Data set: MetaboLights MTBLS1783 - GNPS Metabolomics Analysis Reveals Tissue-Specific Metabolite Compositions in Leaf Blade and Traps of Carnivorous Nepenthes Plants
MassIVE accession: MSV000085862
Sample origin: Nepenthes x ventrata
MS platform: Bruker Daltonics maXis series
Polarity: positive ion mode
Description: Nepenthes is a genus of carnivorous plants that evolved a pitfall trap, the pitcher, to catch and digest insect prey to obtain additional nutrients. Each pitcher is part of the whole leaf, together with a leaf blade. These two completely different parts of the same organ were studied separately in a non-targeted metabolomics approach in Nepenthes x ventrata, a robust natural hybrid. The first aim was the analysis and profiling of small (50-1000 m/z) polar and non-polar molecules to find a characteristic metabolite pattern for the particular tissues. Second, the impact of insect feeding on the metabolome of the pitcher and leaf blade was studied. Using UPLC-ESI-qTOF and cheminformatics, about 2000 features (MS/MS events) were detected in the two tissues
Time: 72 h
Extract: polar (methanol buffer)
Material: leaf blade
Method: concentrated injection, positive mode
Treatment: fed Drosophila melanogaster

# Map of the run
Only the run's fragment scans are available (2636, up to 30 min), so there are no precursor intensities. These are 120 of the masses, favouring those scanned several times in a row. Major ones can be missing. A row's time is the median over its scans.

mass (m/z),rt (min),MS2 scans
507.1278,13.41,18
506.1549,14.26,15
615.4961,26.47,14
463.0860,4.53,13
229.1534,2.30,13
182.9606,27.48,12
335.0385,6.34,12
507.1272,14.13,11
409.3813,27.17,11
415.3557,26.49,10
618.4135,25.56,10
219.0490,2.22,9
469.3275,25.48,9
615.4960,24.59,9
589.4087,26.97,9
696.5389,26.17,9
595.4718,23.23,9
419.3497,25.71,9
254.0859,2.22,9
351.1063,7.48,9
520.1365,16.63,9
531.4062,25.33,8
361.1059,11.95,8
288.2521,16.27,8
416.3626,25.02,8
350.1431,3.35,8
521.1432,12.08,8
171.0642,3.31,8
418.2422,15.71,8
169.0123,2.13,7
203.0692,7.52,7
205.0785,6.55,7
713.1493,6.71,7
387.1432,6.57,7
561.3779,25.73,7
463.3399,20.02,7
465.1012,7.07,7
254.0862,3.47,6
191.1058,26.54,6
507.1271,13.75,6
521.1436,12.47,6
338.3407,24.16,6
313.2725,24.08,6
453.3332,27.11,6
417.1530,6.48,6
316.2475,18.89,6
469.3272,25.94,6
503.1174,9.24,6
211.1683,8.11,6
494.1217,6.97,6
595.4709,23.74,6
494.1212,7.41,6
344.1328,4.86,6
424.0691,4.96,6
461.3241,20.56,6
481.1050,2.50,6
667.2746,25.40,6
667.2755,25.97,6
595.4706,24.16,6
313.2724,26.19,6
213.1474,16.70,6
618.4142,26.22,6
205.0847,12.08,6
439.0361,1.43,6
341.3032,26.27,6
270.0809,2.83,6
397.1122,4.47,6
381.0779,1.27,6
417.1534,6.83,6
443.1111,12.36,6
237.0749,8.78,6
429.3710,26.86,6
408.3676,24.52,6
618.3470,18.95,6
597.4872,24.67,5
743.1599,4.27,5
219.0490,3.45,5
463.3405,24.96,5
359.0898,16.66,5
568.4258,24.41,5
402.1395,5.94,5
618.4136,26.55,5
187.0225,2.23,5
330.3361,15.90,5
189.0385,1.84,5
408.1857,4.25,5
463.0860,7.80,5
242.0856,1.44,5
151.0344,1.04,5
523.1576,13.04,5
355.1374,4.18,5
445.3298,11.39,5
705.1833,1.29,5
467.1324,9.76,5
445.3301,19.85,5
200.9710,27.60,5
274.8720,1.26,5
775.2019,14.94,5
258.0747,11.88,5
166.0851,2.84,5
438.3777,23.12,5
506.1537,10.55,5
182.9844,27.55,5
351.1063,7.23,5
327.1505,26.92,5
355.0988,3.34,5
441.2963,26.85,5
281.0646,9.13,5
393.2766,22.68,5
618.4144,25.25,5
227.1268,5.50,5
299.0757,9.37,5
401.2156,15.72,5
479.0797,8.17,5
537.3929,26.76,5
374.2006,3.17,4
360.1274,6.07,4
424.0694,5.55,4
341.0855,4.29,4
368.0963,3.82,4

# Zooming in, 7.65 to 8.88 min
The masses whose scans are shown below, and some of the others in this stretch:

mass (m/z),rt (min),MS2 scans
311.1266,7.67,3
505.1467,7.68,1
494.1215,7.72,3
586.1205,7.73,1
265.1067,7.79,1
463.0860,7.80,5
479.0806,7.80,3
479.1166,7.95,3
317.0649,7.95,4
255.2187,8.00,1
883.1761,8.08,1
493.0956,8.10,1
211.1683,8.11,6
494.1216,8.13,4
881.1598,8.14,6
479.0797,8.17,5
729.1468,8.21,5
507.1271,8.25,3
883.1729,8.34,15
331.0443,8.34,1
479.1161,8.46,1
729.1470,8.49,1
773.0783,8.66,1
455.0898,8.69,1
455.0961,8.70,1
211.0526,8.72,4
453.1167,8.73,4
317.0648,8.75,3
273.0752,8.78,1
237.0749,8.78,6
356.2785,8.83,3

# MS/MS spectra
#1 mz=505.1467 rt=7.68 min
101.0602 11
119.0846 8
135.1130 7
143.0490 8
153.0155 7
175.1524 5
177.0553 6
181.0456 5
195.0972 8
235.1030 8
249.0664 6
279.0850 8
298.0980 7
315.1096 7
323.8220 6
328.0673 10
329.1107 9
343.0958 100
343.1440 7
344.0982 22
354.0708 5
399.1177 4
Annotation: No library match. Formula: undetermined. Losses from the precursor: C6H10O5 to 343.0958. Small ions: 135.1130 C5H15N2O2+, 119.0846 C9H11+.

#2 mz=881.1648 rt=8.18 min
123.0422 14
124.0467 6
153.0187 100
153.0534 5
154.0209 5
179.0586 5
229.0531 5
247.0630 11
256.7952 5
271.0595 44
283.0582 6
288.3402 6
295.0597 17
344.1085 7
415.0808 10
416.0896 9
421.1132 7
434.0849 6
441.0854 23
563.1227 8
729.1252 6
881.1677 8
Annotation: Tentative composition C34H41O25S+. This scan alone may not settle the call.
Annotated peaks:
153.0187 C7H5O4+
153.0534 C8H9O3+
229.0531 C10H13O4S+
247.0630 C10H15O5S+
271.0595 C15H11O5+
283.0582 C16H11O5+
295.0597 C17H11O5+
415.0808 C24H15O7+
421.1132 C20H21O10+
563.1227 C22H27O17+
729.1252 C33H29O19+
881.1677 precursor

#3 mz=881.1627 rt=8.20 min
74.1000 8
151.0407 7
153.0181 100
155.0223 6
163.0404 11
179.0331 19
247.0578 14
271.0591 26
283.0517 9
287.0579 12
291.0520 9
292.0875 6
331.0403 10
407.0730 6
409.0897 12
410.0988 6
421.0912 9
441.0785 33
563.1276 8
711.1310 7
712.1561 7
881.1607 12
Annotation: Tentative composition C34H41O25S+. This scan alone may not settle the call.
Annotated peaks:
153.0181 C7H5O4+
179.0331 C9H7O4+
247.0578 C17H11S+
271.0591 C15H11O5+
287.0579 C12H15O6S+
291.0520 C11H15O7S+
331.0403 C20H11O3S+
407.0730 C26H15O3S+
421.0912 C23H17O8+
441.0785 C26H17O5S+
881.1607 precursor

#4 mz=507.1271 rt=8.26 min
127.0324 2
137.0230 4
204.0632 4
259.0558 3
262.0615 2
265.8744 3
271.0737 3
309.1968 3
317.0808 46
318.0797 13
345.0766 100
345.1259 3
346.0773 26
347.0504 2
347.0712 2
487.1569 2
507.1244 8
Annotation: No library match. Formula: undetermined. Losses from the precursor: C6H10O5 to 345.0766.

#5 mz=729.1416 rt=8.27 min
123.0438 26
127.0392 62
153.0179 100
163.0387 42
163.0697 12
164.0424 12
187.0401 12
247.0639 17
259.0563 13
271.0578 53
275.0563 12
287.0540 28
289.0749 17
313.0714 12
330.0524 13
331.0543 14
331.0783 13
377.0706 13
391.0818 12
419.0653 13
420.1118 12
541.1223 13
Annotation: Tentative composition C37H29O16+.
Annotated peaks:
123.0438 C7H7O2+
127.0392 C6H7O3+
153.0179 C7H5O4+
163.0387 C9H7O3+
287.0540 C15H11O6+
377.0706 C14H17O12+
391.0818 C22H15O7+
420.1118 C31H16O2+•

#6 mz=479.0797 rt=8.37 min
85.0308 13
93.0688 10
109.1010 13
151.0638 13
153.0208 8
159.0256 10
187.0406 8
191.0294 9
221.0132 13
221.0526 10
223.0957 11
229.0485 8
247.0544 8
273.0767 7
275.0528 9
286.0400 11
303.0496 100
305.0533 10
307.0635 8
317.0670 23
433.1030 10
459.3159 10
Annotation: Likely Quercetin-3-O-glucuronide, O=C(O)C1OC(Oc2c(-c3ccc(O)c(O)c3)oc3cc(O)cc(O)c3c2=O)C(O)C(O)C1O or a close isomer (C21H18O13, [M+H]+).

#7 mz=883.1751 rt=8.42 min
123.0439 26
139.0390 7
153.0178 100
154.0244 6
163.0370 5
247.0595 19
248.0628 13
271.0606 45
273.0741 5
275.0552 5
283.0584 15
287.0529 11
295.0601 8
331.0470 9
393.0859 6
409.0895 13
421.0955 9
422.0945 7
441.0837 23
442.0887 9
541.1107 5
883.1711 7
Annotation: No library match. Formula: undetermined. Small ions: 139.0390 C7H7O3+, 123.0439 C7H7O2+.

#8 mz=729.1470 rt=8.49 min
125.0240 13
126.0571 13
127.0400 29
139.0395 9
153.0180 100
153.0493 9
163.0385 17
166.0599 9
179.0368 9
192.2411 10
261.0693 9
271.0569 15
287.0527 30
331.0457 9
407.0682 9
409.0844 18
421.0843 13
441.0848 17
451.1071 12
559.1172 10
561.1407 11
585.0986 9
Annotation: Tentative composition C34H33O16S+. This scan alone may not settle the call.
Annotated peaks:
125.0240 C6H5O3+
139.0395 C7H7O3+
153.0180 C7H5O4+
163.0385 C9H7O3+
179.0368 C6H11O4S+
271.0569 C19H11S+
287.0527 C19H11OS+
451.1071 C17H23O14+
561.1407 C27H29O11S+

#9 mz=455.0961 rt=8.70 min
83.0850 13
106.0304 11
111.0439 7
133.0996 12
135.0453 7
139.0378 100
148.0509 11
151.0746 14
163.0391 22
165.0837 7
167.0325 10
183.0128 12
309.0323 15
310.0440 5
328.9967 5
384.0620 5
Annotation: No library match. Formula: undetermined. Small ions: 111.0439 C6H7O2+, 83.0850 C6H11+.

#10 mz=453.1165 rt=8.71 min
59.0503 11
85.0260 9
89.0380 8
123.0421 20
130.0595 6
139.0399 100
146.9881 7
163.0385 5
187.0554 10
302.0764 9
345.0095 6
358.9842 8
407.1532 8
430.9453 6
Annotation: Tentative composition C24H21O9+. This scan alone may not settle the call.

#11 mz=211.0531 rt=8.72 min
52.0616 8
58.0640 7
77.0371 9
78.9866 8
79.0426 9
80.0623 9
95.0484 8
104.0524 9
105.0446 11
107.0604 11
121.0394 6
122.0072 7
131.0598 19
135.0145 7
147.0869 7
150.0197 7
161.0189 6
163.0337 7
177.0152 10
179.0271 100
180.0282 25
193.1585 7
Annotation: Tentative composition C9H11N2O2S+.
Annotated peaks:
58.0640 C3H8N+
95.0484 C6H7O+
105.0446 C6H5N2+
107.0604 C6H7N2+
121.0394 C6H5N2O+ (loss of C3H6OS)
131.0598 C8H7N2+ (loss of CH4O2S)
179.0271 C8H7N2OS+ (loss of CH4O)

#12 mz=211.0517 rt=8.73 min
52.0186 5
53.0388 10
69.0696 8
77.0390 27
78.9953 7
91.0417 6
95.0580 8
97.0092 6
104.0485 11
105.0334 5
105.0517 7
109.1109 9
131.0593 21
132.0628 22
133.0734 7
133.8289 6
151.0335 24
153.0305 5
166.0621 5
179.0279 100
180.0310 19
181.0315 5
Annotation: Likely formula C9H10N2O2S ([M+H]+, ion C9H11N2O2S+). This scan alone may not settle the call.
Annotated peaks:
52.0186 C3H2N+
53.0388 C4H5+
69.0696 C5H9+
77.0390 C6H5+
104.0485 C7H6N+
105.0334 C7H5O+
131.0593 C8H7N2+ (loss of CH4O2S)
179.0279 C8H7N2OS+ (loss of CH4O)

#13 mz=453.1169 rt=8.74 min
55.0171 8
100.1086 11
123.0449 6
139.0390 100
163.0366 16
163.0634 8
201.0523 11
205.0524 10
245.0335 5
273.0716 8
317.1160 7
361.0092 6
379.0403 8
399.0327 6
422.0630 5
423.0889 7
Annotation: Tentative composition C24H21O9+. This scan alone may not settle the call.
Ranked candidates for C24H20O9 [M+H]+:
Epigallocatechin 3-O-p-coumarate, O=C(C=Cc1ccc(O)cc1)OC1Cc2c(O)cc(O)cc2OC1c1cc(O)c(O)c(O)c1, p=0.07
CC(=O)Oc1ccccc1C(=O)OC1Cc2c(O)cc(O)cc2OC1c1ccc(O)c(O)c1, p=0.05
something else, p=0.88
Annotated peaks:
55.0171 C3H3O+
139.0390 C7H7O3+
317.1160 C21H17O3+

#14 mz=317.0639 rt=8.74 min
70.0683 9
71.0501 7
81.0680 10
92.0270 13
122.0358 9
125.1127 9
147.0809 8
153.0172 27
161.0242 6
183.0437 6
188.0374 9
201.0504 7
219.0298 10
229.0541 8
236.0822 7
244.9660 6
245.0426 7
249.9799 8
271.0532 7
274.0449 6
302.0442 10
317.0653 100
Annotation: Ion formula C16H13O7+; adduct and structure open.

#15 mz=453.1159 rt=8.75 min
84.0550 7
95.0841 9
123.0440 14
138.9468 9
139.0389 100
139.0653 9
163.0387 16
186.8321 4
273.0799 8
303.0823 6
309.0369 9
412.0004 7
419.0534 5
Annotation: Tentative composition C24H21O9+. This scan alone may not settle the call.
Ranked candidates for C24H20O9 [M+H]+:
CC(=O)Oc1ccccc1C(=O)OC1Cc2c(O)cc(O)cc2OC1c1ccc(O)c(O)c1, p=0.17
Epigallocatechin 3-O-p-coumarate, O=C(C=Cc1ccc(O)cc1)OC1Cc2c(O)cc(O)cc2OC1c1cc(O)c(O)c(O)c1, p=0.10
O=C(C=Cc1ccccc1O)OC1Cc2c(O)cc(O)cc2OC1c1cc(O)c(O)c(O)c1, p=0.03
Cc1c(O)cc(C=CC(=O)O)c2cc(C3Oc4cc(O)cc(O)c4CC3O)cc(=O)c(O)c12, p=0.03
something else, p=0.67
Annotated peaks:
123.0440 C7H7O2+
139.0389 C7H7O3+
163.0387 C9H7O3+

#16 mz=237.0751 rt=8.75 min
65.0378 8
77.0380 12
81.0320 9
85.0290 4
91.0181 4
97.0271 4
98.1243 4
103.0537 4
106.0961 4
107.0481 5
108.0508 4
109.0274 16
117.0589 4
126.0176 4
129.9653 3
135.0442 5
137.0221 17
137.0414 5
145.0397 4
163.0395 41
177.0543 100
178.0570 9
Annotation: Tentative composition C12H13O5+. This scan alone may not settle the call.
Annotated peaks:
65.0378 C5H5+
77.0380 C6H5+
103.0537 C8H7+
107.0481 C7H7O+
109.0274 C6H5O2+
135.0442 C8H7O2+
137.0221 C7H5O3+
163.0395 C9H7O3+ (loss of C3H6O2)
177.0543 C10H9O3+ (loss of C2H4O2)

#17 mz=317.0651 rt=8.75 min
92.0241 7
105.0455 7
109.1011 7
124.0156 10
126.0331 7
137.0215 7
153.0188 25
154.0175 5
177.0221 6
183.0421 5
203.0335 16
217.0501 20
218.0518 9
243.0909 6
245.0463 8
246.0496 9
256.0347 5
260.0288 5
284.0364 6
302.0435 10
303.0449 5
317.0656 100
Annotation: Ion formula C16H13O7+; adduct and structure open.

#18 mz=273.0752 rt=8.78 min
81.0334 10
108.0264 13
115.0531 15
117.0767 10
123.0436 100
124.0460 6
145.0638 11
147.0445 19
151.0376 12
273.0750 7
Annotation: Likely formula C15H12O5 ([M+H]+, ion C15H13O5+).
Annotated peaks:
81.0334 C5H5O+
115.0531 C9H7+
123.0436 C7H7O2+
145.0638 C10H9O+
147.0445 C9H7O2+
151.0376 C8H7O3+
273.0750 precursor

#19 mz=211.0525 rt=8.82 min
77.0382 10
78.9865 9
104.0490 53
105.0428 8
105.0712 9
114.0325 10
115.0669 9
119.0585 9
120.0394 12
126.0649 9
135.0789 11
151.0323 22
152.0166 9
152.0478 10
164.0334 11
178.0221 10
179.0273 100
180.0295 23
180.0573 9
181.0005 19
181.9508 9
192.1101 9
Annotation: Likely formula C9H10N2O2S ([M+H]+, ion C9H11N2O2S+).
Annotated peaks:
77.0382 C6H5+
104.0490 C7H6N+
151.0323 C7H7N2S+ (loss of C2H4O2)
152.0166 C7H6NOS+ (loss of C2H5NO)
179.0273 C8H7N2OS+ (loss of CH4O)

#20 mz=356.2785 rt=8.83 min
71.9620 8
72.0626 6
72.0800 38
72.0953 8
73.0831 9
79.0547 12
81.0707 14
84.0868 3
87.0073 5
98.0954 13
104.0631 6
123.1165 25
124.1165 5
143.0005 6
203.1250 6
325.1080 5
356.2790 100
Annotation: Tentatively CN1C(C)(C)CC(OC(=O)CCCCCCCCC(=O)O)CC1(C)C or a related isomer (C20H37NO4, [M+H]+). Class: Fatty Acyls.
Annotated peaks:
72.0800 C4H10N+
79.0547 C6H7+
87.0073 C3H3O3+
98.0954 C6H12N+
123.1165 C9H15+
356.2790 precursor

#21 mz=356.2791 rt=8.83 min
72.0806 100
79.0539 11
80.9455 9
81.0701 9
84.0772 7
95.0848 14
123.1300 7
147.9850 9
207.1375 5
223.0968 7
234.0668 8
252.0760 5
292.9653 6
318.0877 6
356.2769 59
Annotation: Likely formula C20H37NO4 ([M+H]+, ion C20H38NO4+). This scan alone may not settle the call.
Ranked candidates for C20H37NO4 [M+H]+:
COC(=O)CCCCCCCC(=O)OC1CC(C)(C)N(C)C(C)(C)C1, p=0.28
CN1C(C)(C)CC(OC(=O)CCCCCCCCC(=O)O)CC1(C)C, p=0.23
something else, p=0.49
Annotated peaks:
72.0806 C4H10N+
79.0539 C6H7+
81.0701 C6H9+
95.0848 C7H11+
356.2769 precursor

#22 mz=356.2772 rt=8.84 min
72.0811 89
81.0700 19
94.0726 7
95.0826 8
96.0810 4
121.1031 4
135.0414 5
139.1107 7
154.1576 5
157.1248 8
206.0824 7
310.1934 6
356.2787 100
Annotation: Tentatively COC(=O)CCCCCCCC(=O)OC1CC(C)(C)N(C)C(C)(C)C1 or a related isomer (C20H37NO4, [M+H]+).
Ranked candidates for C20H37NO4 [M+H]+:
COC(=O)CCCCCCCC(=O)OC1CC(C)(C)N(C)C(C)(C)C1, p=0.35
CN1C(C)(C)CC(OC(=O)CCCCCCCCC(=O)O)CC1(C)C, p=0.29
something else, p=0.36
Annotated peaks:
72.0811 C4H10N+
81.0700 C6H9+
96.0810 C6H10N+
139.1107 C9H15O+
356.2787 precursor

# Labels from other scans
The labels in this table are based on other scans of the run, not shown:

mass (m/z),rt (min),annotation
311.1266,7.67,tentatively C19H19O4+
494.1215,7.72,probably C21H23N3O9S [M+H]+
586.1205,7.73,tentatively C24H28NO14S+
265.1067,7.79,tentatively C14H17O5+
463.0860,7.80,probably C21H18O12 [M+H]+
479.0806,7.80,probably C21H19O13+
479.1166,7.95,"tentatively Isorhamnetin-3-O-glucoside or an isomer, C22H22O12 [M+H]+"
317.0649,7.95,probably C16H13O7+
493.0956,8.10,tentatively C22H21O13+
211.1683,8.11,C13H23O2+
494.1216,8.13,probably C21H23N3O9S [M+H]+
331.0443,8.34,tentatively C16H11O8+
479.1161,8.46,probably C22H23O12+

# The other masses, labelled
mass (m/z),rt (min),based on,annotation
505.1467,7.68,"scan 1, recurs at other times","unlabelled (perhaps background, or a peak's tail)"
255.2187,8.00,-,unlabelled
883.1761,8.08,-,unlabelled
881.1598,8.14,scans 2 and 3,tentatively C34H41O25S+
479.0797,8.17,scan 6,"likely Quercetin-3-O-glucuronide or an isomer, C21H18O13 [M+H]+"
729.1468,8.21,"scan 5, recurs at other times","tentatively C37H29O16+ (perhaps background, or a peak's tail)"
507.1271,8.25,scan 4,unlabelled
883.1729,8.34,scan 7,unlabelled
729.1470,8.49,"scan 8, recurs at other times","tentatively C34H33O16S+ (perhaps background, or a peak's tail)"
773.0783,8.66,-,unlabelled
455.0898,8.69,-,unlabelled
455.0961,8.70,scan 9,unlabelled
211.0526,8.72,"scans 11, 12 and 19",probably C9H10N2O2S [M+H]+
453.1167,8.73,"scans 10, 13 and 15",tentatively C24H21O9+
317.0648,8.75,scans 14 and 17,probably C16H13O7+
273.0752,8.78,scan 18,probably C15H12O5 [M+H]+
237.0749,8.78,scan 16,tentatively C12H13O5+
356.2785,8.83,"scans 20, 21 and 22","tentatively CN1C(C)(C)CC(OC(=O)CCCCCCCCC(=O)O)CC1(C)C or an isomer, C20H37NO4 [M+H]+, usually a lab contaminant"